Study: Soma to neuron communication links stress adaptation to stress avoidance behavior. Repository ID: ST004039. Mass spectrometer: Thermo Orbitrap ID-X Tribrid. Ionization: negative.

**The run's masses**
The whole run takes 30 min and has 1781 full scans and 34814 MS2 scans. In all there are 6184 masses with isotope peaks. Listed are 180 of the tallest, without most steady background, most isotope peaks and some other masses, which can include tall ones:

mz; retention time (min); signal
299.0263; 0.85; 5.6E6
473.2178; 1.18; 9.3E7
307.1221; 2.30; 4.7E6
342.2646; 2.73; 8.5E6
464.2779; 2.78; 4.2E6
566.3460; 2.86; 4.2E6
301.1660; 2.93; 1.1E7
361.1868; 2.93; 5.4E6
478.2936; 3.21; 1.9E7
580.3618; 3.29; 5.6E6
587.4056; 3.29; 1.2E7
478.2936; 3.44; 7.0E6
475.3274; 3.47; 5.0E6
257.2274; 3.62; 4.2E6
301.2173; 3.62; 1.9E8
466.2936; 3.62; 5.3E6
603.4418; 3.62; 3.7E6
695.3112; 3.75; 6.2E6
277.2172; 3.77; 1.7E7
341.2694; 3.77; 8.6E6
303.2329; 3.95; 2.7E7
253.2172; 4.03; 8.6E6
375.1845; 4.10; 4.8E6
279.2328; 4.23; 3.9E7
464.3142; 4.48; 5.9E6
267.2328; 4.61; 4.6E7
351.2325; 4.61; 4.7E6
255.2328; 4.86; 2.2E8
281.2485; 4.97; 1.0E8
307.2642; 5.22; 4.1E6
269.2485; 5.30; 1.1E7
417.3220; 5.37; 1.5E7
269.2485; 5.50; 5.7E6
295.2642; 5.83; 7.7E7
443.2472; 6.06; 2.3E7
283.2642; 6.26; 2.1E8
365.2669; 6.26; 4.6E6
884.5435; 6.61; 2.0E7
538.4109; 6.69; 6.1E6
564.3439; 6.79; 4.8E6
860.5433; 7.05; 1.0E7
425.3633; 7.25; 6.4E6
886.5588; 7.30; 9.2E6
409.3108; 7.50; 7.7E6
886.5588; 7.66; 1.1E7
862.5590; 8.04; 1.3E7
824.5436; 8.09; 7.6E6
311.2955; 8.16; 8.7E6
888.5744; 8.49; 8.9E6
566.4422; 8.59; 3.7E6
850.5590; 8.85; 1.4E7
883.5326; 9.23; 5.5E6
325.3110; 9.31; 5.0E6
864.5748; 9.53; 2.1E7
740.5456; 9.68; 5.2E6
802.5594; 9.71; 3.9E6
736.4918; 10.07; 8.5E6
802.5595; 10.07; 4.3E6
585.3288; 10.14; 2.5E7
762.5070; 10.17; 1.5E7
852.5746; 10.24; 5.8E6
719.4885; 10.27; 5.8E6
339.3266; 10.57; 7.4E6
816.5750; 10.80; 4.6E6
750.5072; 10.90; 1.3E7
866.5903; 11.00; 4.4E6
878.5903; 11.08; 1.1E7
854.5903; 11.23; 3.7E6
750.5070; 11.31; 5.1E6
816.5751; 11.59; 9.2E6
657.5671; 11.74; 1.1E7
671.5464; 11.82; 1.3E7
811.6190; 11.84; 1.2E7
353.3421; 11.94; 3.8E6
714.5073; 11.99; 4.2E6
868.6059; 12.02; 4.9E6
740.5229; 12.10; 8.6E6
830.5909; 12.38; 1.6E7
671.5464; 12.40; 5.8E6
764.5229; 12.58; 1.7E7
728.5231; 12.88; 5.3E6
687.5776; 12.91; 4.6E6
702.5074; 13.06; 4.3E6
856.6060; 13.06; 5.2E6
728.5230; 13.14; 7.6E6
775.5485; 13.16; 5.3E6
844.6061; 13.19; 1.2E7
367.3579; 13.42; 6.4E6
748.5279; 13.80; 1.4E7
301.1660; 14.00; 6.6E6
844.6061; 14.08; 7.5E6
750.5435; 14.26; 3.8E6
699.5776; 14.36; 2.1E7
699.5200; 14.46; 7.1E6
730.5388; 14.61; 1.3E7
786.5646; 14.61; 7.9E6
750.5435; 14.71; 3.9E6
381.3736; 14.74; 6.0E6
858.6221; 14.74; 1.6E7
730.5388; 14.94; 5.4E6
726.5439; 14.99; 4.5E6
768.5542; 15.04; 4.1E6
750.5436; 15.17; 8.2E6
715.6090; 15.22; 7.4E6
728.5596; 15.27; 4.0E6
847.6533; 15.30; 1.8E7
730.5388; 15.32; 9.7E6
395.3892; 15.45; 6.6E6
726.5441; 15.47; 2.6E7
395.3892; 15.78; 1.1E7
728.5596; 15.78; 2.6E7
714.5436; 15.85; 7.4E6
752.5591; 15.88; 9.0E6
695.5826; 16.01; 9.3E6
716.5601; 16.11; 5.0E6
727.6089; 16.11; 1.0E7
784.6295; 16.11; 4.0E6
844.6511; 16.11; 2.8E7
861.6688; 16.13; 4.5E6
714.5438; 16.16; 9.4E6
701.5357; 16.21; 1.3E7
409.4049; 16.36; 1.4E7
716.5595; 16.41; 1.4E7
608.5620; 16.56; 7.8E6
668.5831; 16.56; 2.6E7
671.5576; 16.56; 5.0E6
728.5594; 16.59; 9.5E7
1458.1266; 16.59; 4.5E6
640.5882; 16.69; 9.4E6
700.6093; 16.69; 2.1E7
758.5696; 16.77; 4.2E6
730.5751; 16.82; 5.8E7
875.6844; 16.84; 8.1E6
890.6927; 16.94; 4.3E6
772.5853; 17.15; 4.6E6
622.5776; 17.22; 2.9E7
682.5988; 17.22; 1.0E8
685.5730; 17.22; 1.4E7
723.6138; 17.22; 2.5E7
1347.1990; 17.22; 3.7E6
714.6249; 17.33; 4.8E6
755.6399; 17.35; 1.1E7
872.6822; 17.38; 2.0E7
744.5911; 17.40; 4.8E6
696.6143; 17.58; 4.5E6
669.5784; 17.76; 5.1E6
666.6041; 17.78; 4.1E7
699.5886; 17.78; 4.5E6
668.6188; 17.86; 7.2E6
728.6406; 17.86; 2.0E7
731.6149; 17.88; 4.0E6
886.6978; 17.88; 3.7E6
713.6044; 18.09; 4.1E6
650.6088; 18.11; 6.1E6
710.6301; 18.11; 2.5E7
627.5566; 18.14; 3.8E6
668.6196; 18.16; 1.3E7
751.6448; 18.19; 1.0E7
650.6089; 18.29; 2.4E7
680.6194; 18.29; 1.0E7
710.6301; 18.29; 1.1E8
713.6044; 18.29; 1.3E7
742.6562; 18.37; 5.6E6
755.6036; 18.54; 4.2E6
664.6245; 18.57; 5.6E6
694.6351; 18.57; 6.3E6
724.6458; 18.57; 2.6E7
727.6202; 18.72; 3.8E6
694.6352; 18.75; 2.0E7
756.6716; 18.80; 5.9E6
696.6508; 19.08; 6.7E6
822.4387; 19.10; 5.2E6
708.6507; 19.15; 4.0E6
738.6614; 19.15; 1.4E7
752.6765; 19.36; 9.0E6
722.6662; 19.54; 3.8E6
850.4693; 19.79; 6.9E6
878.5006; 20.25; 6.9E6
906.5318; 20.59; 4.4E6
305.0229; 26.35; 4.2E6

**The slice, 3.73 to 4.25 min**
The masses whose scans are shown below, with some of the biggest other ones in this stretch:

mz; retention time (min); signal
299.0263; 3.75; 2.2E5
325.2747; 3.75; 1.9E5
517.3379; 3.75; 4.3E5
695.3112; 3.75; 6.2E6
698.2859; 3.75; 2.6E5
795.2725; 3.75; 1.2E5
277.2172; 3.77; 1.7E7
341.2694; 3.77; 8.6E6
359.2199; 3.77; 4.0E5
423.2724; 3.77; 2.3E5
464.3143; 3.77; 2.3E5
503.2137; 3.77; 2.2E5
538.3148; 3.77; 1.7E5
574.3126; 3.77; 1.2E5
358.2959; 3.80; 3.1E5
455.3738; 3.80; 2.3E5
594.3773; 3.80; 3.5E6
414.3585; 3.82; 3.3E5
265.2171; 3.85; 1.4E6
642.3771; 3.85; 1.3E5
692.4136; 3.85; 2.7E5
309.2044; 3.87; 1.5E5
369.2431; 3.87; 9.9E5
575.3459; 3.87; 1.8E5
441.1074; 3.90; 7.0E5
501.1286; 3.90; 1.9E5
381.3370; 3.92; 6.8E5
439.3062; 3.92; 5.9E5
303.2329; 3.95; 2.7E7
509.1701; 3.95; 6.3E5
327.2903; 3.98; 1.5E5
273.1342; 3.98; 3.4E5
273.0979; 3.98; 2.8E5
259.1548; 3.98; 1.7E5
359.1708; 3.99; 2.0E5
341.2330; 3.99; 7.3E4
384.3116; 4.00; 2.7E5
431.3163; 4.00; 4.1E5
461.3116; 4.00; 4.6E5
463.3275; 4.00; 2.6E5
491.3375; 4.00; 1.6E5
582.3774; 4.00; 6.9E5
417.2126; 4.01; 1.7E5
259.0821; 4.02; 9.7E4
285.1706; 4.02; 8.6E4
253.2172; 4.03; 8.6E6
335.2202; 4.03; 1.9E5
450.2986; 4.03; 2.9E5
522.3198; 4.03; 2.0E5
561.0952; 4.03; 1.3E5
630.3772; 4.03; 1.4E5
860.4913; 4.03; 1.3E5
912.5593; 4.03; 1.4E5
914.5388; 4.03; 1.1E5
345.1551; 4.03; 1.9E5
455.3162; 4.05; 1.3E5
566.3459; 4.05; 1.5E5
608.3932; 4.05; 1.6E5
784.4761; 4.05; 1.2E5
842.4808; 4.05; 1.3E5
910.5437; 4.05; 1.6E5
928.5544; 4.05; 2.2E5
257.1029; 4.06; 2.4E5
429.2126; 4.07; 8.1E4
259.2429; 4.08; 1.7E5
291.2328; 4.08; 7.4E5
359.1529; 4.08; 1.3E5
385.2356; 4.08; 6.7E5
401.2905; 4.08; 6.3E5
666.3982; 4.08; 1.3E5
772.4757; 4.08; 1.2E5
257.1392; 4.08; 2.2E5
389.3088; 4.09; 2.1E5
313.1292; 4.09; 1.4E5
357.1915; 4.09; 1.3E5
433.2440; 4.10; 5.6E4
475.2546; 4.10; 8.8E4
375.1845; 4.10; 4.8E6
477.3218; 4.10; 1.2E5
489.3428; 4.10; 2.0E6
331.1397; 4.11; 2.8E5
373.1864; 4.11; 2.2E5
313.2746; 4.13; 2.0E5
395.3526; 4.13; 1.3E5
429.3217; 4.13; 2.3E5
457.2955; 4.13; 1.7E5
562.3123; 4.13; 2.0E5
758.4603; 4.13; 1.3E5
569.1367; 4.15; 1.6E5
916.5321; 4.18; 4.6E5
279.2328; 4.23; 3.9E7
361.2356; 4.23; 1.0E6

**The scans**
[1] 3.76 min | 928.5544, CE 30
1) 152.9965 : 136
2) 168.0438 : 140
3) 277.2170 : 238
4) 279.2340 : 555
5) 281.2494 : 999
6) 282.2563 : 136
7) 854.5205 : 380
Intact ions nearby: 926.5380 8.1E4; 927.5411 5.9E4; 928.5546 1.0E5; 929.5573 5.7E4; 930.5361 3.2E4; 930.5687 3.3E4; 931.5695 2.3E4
Tentative composition C48H83NO14P-. Another ion of the same compound would help confirm this. (p = 0.58).
Peak formulas, by exact mass: 854.5205 C45H77NO12P-; 281.2494 C18H33O2-; 277.2170 C18H29O2-; 168.0438 C4H11NO4P-; 152.9965 C3H6O5P-

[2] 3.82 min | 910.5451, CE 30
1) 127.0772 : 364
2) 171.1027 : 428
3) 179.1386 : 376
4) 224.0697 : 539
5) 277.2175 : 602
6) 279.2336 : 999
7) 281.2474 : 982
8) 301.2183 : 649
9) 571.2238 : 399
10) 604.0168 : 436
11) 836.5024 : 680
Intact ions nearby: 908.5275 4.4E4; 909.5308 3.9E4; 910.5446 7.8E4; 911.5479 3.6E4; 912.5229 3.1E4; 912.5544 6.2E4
Tentative composition C48H81NO13P-. A better scan would help confirm this. (p = 0.77).
Peak formulas, by exact mass: 279.2336 C18H31O2-; 277.2175 C18H29O2-; 224.0697 C7H15NO5P-; 171.1027 C9H15O3-; 127.0772 C7H11O2-

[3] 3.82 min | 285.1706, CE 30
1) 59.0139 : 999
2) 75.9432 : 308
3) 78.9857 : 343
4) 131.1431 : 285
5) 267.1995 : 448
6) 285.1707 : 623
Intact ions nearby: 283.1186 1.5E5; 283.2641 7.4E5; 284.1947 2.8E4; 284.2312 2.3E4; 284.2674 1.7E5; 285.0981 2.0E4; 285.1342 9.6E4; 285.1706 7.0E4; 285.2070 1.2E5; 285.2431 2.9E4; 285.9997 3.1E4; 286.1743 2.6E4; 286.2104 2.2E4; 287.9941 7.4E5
Tentative composition C15H25O5-. A better scan would help confirm this. The spectrum may be mixed.

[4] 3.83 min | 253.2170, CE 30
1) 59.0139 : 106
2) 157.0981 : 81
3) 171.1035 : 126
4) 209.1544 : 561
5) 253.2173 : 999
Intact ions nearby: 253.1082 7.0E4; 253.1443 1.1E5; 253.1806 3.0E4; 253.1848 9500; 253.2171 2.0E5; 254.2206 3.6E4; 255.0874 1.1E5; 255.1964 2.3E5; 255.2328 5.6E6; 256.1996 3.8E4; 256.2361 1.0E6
Ion C16H29O2-, likely [M-H]- of C16H30O2; structure open. (p = 0.75) The spectrum may be mixed.
Peak formulas, by exact mass: 253.2173 C16H29O2- (precursor); 209.1544 C13H21O2-; 59.0139 C2H3O2-

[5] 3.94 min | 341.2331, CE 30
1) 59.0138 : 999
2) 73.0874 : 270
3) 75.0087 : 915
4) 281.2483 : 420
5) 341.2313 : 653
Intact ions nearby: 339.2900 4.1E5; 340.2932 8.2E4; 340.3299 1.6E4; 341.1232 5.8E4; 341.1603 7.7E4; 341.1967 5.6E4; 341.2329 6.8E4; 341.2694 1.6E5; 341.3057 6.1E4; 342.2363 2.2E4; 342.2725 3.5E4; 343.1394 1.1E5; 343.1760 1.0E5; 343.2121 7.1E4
The ion is C19H33O5-. (p = 0.91).
Peak formulas, by exact mass: 341.2313 C19H33O5- (precursor); 75.0087 C2H3O3-; 59.0138 C2H3O2-

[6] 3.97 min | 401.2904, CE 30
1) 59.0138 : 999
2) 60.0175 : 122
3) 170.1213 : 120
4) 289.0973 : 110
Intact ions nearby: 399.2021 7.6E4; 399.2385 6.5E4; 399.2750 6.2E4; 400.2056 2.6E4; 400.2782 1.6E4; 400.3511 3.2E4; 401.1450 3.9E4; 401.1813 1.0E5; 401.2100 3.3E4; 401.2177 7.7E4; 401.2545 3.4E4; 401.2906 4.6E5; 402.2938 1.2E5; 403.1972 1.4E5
The ion is C22H41O6-. (p = 0.93).
Peak formulas, by exact mass: 59.0138 C2H3O2-

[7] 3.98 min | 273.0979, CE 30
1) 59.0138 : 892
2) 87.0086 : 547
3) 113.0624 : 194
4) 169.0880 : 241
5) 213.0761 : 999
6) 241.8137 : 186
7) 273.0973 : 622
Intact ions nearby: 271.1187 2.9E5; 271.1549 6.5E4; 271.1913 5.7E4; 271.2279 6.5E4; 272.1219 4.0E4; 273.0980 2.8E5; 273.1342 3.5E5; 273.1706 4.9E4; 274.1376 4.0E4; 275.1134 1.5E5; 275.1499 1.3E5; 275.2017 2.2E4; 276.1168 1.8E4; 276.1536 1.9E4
The ion is C12H17O7-. (p = 0.99).
Peak formulas, by exact mass: 273.0973 C12H17O7- (precursor); 213.0761 C10H13O5-; 169.0880 C9H13O3-; 87.0086 C3H3O3-; 59.0138 C2H3O2-

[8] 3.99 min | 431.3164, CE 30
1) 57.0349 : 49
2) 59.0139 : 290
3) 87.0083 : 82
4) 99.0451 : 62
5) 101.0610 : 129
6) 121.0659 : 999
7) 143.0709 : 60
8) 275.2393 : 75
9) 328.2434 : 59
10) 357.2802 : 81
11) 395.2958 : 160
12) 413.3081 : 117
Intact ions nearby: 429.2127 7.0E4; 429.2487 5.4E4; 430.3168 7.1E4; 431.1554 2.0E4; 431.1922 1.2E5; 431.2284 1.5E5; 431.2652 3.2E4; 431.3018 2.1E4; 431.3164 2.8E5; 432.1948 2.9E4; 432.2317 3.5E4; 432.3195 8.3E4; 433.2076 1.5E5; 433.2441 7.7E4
The ion is C27H43O4-. (p = 1.00). Likely class: Steroids and steroid derivatives.
Peak formulas, by exact mass: 395.2958 C27H39O2-; 357.2802 C24H37O2-; 143.0709 C7H11O3-; 121.0659 C8H9O-; 101.0610 C5H9O2-; 99.0451 C5H7O2-; 87.0083 C3H3O3-; 59.0139 C2H3O2-; 57.0349 C3H5O-

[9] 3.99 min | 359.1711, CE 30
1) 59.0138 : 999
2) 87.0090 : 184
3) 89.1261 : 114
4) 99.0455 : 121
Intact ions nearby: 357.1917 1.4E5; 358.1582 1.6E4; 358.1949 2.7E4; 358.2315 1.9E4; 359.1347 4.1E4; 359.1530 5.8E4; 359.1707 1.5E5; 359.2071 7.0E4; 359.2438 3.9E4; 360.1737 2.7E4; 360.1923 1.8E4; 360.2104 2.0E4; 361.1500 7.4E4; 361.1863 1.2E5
The ion is C17H27O8-. (p = 0.97).
Peak formulas, by exact mass: 99.0455 C5H7O2-; 87.0090 C3H3O3-; 59.0138 C2H3O2-

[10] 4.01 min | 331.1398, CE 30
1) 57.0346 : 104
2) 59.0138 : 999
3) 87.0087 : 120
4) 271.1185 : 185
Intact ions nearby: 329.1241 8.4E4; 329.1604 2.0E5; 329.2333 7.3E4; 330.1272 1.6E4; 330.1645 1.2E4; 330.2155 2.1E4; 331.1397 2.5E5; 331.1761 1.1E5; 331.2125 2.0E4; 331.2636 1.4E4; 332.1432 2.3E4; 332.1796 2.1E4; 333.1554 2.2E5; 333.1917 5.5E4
The ion is C15H23O8-. (p = 0.99).
Peak formulas, by exact mass: 271.1185 C13H19O6-; 87.0087 C3H3O3-; 59.0138 C2H3O2-; 57.0346 C3H5O-

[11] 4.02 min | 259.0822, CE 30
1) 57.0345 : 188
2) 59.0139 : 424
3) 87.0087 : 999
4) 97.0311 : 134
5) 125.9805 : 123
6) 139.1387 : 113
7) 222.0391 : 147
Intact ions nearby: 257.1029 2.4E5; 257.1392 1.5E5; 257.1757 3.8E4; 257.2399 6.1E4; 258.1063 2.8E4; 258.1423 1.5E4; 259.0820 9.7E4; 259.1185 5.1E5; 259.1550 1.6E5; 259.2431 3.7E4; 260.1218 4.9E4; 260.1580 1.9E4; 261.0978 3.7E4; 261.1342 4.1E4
The ion is C11H15O7-. (p = 0.99).
Peak formulas, by exact mass: 87.0087 C3H3O3-; 59.0139 C2H3O2-; 57.0345 C3H5O-

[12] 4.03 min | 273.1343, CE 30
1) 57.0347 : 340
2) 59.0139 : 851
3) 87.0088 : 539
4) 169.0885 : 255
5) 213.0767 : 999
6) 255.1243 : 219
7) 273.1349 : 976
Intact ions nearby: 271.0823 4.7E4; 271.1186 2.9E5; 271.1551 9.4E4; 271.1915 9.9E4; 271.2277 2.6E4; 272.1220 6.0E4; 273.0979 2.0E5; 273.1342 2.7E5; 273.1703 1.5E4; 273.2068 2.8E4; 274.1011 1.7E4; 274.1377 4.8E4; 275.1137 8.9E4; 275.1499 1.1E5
The ion is C13H21O6-. (p = 1.00).
Peak formulas, by exact mass: 273.1349 C13H21O6- (precursor); 255.1243 C13H19O5-; 213.0767 C10H13O5-; 87.0088 C3H3O3-; 59.0139 C2H3O2-; 57.0347 C3H5O-

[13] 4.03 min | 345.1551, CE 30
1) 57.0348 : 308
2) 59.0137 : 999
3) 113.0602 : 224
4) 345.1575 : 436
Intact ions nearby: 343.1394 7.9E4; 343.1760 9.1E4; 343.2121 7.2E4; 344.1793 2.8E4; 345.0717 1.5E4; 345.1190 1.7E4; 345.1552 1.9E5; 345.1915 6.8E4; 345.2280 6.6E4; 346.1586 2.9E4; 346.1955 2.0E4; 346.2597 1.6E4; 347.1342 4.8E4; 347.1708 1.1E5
The ion is C16H25O8-. (p = 0.97).
Peak formulas, by exact mass: 345.1575 C16H25O8- (precursor); 113.0602 C6H9O2-; 59.0137 C2H3O2-; 57.0348 C3H5O-

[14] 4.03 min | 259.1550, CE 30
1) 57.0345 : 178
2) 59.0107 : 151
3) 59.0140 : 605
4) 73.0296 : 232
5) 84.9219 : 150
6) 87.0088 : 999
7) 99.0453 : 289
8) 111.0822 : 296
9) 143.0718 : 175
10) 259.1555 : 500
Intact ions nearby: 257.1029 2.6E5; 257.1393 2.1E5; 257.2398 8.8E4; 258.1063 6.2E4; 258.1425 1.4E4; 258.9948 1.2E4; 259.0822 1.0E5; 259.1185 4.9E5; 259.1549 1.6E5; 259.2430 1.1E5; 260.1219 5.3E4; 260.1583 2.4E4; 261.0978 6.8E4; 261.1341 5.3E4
The ion is C13H23O5-. (p = 0.99).
Peak formulas, by exact mass: 259.1555 C13H23O5- (precursor); 143.0718 C7H11O3-; 111.0822 C7H11O-; 99.0453 C5H7O2-; 87.0088 C3H3O3-; 73.0296 C3H5O2-; 59.0140 C2H3O2-; 57.0345 C3H5O-

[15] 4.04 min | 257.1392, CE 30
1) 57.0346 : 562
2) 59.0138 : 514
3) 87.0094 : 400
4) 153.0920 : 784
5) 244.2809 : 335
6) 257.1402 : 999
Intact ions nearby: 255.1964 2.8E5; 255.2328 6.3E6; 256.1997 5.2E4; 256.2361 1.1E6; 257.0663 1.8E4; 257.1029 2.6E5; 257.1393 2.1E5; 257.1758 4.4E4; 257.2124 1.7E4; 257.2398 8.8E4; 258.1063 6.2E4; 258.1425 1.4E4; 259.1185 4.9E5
The ion is C13H21O5-. (p = 0.90).
Peak formulas, by exact mass: 257.1402 C13H21O5- (precursor); 153.0920 C9H13O2-; 87.0094 C3H3O3-; 59.0138 C2H3O2-; 57.0346 C3H5O-

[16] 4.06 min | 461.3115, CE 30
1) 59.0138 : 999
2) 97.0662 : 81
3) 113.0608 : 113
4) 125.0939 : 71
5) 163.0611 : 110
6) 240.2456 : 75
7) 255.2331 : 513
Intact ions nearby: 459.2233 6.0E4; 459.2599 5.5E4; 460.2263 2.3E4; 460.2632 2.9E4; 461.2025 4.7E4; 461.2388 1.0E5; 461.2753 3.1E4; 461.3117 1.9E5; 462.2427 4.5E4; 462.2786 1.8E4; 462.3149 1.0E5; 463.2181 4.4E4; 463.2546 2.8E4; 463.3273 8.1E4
The ion is C24H45O8-. Another ion of the same compound would help confirm this. (p = 0.94).
Peak formulas, by exact mass: 255.2331 C16H31O2-; 163.0611 C6H11O5-; 113.0608 C6H9O2-; 97.0662 C6H9O-; 59.0138 C2H3O2-

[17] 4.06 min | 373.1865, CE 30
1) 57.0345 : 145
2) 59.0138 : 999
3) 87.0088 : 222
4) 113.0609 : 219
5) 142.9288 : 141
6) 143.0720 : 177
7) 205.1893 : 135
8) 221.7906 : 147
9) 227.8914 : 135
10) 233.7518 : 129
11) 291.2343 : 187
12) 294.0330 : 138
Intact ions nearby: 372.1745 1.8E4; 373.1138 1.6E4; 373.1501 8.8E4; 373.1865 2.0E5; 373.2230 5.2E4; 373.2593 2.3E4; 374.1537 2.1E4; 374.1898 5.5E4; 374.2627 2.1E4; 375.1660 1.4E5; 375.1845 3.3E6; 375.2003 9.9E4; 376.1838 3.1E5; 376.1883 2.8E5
The ion is C18H29O8-. (p = 0.98).
Peak formulas, by exact mass: 143.0720 C7H11O3-; 113.0609 C6H9O2-; 87.0088 C3H3O3-; 59.0138 C2H3O2-; 57.0345 C3H5O-

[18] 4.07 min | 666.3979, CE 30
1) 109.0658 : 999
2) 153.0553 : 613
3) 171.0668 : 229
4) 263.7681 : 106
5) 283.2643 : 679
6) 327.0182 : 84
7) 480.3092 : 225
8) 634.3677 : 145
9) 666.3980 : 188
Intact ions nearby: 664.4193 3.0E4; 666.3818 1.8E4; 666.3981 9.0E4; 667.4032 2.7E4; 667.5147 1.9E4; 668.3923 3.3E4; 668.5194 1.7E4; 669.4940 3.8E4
Ranked ion formulas (unconfirmed): C32H61NO11P- 0.82. Top candidate: [M-H]- of C32H62NO11P. Assuming C32H61NO11P-: peaks explained: 480.3092 C23H47NO7P-, 283.2643 C18H35O2-, 171.0668 C8H11O4-, 153.0553 C8H9O3-, 109.0658 C7H9O-.

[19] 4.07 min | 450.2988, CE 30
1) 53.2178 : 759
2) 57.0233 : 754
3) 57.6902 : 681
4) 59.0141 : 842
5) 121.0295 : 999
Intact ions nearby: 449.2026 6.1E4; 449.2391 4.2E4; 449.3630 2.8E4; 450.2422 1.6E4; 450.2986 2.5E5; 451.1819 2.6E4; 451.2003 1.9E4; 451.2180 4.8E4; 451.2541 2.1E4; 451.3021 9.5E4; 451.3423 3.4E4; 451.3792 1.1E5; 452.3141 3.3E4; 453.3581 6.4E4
The ion is C22H45NO6P-. A better scan would help confirm this.

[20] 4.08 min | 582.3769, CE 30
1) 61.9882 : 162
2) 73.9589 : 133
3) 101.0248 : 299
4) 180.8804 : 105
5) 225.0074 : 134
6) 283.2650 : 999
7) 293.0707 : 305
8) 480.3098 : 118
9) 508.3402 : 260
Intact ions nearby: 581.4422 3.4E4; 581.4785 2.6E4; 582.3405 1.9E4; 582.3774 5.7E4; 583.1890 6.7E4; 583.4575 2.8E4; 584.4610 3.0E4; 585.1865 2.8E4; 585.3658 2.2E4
The ion is C28H57NO9P-. (p = 0.93). Likely class: Glycerophospholipids.
Peak formulas, by exact mass: 508.3402 C25H51NO7P-; 480.3098 C23H47NO7P-; 283.2650 C18H35O2-; 101.0248 C4H5O3-

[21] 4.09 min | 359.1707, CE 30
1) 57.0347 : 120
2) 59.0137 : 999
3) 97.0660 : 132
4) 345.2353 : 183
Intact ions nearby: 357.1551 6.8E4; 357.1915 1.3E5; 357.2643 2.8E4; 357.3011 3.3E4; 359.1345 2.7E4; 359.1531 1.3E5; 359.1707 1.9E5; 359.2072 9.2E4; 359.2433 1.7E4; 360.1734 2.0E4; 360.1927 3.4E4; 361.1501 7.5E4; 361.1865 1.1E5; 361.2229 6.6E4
The ion is C17H27O8-. (p = 0.94).
Peak formulas, by exact mass: 97.0660 C6H9O-; 59.0137 C2H3O2-; 57.0347 C3H5O-

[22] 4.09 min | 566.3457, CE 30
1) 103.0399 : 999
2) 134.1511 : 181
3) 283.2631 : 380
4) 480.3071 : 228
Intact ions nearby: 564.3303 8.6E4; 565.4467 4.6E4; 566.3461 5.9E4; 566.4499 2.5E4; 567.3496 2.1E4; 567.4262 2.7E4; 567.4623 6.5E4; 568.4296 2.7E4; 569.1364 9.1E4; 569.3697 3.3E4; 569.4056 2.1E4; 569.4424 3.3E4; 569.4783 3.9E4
Tentative composition C27H53NO9P-. (p = 0.66). Likely class: Glycerophospholipids.
Peak formulas, by exact mass: 103.0399 C4H7O3-

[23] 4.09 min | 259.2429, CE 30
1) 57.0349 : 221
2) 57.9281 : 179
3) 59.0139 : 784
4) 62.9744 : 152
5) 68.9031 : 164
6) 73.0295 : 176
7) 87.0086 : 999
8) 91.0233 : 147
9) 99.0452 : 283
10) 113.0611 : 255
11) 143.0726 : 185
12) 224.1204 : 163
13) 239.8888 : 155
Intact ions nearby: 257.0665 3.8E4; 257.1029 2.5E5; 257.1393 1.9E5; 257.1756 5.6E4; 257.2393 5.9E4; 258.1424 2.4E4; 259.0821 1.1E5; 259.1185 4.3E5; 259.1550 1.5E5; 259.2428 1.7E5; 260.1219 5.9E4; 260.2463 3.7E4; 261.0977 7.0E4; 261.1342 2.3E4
The ion is C19H31-. Possibly formed in the source. Some main peaks are unassigned, so the spectrum may be mixed. The spectrum may be mixed.

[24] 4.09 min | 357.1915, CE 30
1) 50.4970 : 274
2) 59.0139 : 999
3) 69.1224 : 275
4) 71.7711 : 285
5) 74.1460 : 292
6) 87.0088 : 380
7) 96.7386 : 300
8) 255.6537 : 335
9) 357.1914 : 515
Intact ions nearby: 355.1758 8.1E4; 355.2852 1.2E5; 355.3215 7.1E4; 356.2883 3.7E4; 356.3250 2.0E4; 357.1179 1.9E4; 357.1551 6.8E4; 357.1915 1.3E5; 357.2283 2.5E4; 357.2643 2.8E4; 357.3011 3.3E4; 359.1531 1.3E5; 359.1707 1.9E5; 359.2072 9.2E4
The ion is C18H29O7-. The spectrum may be mixed.

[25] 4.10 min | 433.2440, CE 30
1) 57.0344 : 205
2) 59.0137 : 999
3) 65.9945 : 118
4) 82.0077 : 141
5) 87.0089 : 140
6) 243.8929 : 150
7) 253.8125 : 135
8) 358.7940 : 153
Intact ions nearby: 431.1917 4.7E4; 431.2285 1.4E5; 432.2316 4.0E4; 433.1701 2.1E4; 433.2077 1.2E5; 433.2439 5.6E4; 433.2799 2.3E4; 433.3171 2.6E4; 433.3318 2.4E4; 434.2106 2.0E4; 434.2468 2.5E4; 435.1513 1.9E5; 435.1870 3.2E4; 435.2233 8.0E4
[M-H]- of C21H38O9; a weak lead is COCC1OC(OC(CCCCCC(C)=O)CCCCCC(=O)O)C(O)C(O)C1O or something close to it. A better scan would help confirm this. (p = 0.64) The spectrum may be mixed.
Ranked candidates for C21H38O9 [M-H]-: COCC1OC(OC(CCCCCC(C)=O)CCCCCC(=O)O)C(O)C(O)C1O, p=0.23; other, p=0.77
Peak formulas, by exact mass: 87.0089 C3H3O3-; 59.0137 C2H3O2-; 57.0344 C3H5O-

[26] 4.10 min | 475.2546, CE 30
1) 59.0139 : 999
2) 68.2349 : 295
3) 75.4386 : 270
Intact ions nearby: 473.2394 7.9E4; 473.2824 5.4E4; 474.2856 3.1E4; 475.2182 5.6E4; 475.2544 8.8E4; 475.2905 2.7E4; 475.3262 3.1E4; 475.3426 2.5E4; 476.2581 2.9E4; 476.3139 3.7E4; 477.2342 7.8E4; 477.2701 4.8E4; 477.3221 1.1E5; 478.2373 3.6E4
The ion is C23H39O10-. Another ion of the same compound would help confirm this. (p = 0.96) The spectrum may be mixed.
Peak formulas, by exact mass: 59.0139 C2H3O2-

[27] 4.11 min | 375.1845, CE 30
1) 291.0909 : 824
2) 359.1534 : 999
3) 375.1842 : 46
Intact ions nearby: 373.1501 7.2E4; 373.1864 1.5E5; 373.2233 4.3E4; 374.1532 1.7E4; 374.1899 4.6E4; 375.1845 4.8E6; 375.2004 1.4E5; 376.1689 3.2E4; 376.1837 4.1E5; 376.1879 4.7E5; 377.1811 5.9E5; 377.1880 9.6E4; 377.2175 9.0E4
Ranked ion formulas (unconfirmed): C18H31O6S- 0.20.

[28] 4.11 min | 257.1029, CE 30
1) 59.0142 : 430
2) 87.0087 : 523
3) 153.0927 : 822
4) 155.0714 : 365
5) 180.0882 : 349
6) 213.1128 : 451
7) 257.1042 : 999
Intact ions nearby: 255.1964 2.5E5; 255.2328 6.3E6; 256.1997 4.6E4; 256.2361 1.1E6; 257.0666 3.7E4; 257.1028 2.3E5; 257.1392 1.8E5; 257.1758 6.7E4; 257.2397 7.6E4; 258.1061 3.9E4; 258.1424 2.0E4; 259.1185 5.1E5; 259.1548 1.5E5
The ion is C12H17O6-. (p = 0.97).
Peak formulas, by exact mass: 257.1042 C12H17O6- (precursor); 213.1128 C11H17O4-; 155.0714 C8H11O3-; 153.0927 C9H13O2-; 87.0087 C3H3O3-; 59.0142 C2H3O2-

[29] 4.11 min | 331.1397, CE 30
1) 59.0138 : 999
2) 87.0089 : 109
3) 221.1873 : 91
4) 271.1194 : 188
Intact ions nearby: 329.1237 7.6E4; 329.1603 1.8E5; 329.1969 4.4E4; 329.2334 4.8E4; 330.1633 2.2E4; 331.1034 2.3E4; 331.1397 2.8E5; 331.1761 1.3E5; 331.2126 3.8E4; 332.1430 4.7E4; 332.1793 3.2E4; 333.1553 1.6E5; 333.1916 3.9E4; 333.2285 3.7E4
The ion is C15H23O8-. (p = 0.99).
Peak formulas, by exact mass: 271.1194 C13H19O6-; 87.0089 C3H3O3-; 59.0138 C2H3O2-

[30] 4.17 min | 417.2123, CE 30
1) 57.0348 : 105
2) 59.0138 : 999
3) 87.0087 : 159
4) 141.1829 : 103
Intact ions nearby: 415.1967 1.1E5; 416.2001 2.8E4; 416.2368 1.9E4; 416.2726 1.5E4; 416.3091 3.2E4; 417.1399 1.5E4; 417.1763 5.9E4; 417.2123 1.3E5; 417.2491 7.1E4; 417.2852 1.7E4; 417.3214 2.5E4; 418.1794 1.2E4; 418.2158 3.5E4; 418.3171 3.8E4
The ion is C20H33O9-. (p = 0.97).
Peak formulas, by exact mass: 87.0087 C3H3O3-; 59.0138 C2H3O2-; 57.0348 C3H5O-

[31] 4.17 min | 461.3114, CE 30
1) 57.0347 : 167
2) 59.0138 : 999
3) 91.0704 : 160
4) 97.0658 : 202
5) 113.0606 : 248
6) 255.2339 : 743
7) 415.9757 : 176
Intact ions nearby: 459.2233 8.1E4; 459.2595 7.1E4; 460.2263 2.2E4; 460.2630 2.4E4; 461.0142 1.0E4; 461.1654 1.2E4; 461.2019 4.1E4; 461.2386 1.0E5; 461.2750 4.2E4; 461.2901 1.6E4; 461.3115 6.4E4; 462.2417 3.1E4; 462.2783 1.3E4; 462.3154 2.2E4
Tentative composition C24H45O8-. Another ion of the same compound would help confirm this. (p = 0.75) The spectrum may be mixed.
Peak formulas, by exact mass: 113.0606 C6H9O2-; 97.0658 C6H9O-; 59.0138 C2H3O2-; 57.0347 C3H5O-

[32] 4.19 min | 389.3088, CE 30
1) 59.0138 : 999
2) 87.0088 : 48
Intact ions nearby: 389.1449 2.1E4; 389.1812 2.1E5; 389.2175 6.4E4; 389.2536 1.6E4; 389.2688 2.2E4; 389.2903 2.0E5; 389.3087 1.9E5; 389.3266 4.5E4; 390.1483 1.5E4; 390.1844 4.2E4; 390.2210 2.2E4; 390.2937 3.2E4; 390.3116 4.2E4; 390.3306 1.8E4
Ranked ion formulas (unconfirmed): C22H45O3S- 0.25. The spectrum may be mixed.

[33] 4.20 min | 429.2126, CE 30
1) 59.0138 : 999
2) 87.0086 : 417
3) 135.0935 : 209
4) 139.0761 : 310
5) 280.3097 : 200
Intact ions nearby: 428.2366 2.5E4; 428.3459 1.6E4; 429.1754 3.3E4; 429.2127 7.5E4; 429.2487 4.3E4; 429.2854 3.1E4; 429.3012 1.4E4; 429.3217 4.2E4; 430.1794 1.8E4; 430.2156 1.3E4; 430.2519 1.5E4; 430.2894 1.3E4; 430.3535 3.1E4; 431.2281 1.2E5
Tentative composition C21H33O9-. A better scan would help confirm this. (p = 0.75) The spectrum may be mixed.
Peak formulas, by exact mass: 139.0761 C8H11O2-; 87.0086 C3H3O3-; 59.0138 C2H3O2-

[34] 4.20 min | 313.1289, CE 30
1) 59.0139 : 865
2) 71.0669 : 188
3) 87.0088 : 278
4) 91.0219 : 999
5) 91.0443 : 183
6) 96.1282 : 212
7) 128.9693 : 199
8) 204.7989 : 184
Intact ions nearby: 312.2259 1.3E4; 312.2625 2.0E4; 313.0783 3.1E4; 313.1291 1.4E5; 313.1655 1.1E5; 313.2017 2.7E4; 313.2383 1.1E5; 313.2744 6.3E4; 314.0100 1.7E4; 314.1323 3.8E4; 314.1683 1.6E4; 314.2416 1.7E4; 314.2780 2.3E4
Tentative composition C15H21O7-. A better scan would help confirm this. The spectrum may be mixed.

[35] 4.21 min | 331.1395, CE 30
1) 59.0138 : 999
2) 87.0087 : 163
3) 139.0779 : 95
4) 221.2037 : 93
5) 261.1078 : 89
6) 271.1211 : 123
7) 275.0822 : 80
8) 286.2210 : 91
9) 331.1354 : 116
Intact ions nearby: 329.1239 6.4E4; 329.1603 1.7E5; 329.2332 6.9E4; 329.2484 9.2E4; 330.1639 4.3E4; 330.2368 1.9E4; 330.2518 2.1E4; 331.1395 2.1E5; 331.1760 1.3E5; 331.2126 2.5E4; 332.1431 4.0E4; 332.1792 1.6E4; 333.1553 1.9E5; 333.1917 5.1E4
The ion is C15H23O8-. A better scan would help confirm this. (p = 0.96).
Peak formulas, by exact mass: 87.0087 C3H3O3-; 59.0138 C2H3O2-

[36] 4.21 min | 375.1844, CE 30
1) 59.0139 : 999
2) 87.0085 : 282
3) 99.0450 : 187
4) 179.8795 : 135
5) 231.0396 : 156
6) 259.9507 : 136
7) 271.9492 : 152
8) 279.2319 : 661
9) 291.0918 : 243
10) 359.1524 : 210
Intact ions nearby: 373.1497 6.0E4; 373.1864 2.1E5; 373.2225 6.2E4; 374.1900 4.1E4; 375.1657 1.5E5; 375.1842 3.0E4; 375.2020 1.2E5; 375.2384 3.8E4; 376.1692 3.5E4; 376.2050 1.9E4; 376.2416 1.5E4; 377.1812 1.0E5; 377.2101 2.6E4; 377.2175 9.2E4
No annotation. The spectrum may be mixed.

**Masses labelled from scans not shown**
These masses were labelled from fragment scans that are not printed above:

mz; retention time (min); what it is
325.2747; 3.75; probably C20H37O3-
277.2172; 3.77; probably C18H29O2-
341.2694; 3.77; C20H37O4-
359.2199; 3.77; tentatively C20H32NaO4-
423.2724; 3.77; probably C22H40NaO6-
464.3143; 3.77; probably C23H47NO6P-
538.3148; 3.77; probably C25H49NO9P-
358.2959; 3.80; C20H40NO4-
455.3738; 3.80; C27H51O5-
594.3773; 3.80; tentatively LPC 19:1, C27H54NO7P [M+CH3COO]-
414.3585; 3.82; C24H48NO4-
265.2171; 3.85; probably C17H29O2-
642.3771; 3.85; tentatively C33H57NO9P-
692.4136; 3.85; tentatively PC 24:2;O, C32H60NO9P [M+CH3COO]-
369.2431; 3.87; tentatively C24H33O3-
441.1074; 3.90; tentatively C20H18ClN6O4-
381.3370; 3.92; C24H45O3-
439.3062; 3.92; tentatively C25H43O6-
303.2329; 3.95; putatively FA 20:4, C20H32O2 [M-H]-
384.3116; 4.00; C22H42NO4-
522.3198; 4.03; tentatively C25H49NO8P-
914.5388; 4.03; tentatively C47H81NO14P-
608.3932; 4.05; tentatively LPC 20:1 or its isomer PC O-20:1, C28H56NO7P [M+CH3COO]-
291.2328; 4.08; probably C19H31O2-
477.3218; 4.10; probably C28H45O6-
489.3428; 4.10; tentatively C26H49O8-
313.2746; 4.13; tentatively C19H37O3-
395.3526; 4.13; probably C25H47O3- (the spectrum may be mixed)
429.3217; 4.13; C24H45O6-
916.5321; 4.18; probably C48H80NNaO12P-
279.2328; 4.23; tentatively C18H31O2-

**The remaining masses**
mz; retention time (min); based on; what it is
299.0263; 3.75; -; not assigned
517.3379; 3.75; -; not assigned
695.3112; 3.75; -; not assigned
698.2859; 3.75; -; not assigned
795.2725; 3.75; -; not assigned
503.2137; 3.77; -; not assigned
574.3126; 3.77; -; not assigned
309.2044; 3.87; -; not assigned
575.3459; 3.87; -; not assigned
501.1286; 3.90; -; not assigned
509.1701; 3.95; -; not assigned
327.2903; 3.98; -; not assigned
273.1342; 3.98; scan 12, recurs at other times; C13H21O6- (perhaps background, or a peak's tail)
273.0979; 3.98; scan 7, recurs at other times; C12H17O7- (perhaps background, or a peak's tail)
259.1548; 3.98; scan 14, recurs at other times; C13H23O5- (perhaps background, or a peak's tail)
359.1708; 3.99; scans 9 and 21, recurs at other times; C17H27O8- (perhaps background, or a peak's tail)
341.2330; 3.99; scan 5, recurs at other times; C19H33O5- (perhaps background, or a peak's tail)
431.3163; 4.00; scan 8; C27H43O4-
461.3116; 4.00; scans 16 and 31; probably C24H45O8-
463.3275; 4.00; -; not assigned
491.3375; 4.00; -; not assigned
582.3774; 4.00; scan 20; C28H57NO9P-
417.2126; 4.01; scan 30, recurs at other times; C20H33O9- (perhaps background, or a peak's tail)
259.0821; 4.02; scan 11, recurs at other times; C11H15O7- (perhaps background, or a peak's tail)
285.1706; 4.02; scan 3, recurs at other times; tentatively C15H25O5- (the spectrum may be mixed) (perhaps background, or a peak's tail)
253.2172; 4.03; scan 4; probably C16H30O2 [M-H]- (the spectrum may be mixed)
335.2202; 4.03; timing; probably [M-H+CH3COONa]- of the molecule that gives 253.2172 (C16H30O2)
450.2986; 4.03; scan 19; probably C22H45NO6P-
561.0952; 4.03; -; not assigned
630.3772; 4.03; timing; probably [M-H+CH3COONa]- of the molecule that gives 608.3932 (tentatively LPC 20:1 or its isomer PC O-20:1)
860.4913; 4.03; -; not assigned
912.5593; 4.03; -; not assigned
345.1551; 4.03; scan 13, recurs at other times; C16H25O8- (perhaps background, or a peak's tail)
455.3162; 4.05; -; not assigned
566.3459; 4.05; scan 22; tentatively C27H53NO9P-
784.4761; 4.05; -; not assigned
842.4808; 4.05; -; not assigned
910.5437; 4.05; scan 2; tentatively C48H81NO13P-
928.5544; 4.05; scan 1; tentatively C48H83NO14P-
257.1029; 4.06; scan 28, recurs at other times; C12H17O6- (perhaps background, or a peak's tail)
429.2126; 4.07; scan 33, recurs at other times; tentatively C21H33O9- (the spectrum may be mixed) (perhaps background, or a peak's tail)
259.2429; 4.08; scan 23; probably C19H31- (the spectrum may be mixed)
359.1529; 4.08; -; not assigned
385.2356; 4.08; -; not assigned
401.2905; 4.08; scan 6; C22H41O6-
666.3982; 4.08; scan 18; not assigned
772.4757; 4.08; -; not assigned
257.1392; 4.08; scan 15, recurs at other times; C13H21O5- (perhaps background, or a peak's tail)
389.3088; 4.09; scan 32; not assigned
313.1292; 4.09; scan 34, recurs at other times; tentatively C15H21O7- (the spectrum may be mixed) (perhaps background, or a peak's tail)
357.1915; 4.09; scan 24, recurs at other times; probably C18H29O7- (the spectrum may be mixed) (perhaps background, or a peak's tail)
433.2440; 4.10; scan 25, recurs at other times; tentatively COCC1OC(OC(CCCCCC(C)=O)CCCCCC(=O)O)C(O)C(O)C1O or an isomer, C21H38O9 [M-H]- (the spectrum may be mixed) (perhaps background, or a peak's tail)
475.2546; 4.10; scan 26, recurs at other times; probably C23H39O10- (the spectrum may be mixed) (perhaps background, or a peak's tail)
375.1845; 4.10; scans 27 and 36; not assigned
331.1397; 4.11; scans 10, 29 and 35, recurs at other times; C15H23O8- (perhaps background, or a peak's tail)
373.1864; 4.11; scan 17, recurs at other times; C18H29O8- (perhaps background, or a peak's tail)
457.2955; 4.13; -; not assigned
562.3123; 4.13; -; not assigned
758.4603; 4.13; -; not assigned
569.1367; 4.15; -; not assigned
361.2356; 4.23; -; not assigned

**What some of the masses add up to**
- At 4.03 min, 2 masses probably come from one molecule, C16H30O2: 253.2172 [M-H]- and 335.2202 [M-H+CH3COONa]-.
- At 4.05 min, 2 masses probably come from one molecule, tentatively LPC 20:1 or its isomer PC O-20:1 (C28H56NO7P): 608.3932 [M+CH3COO]- and 630.3772 [M-H+CH3COONa]-.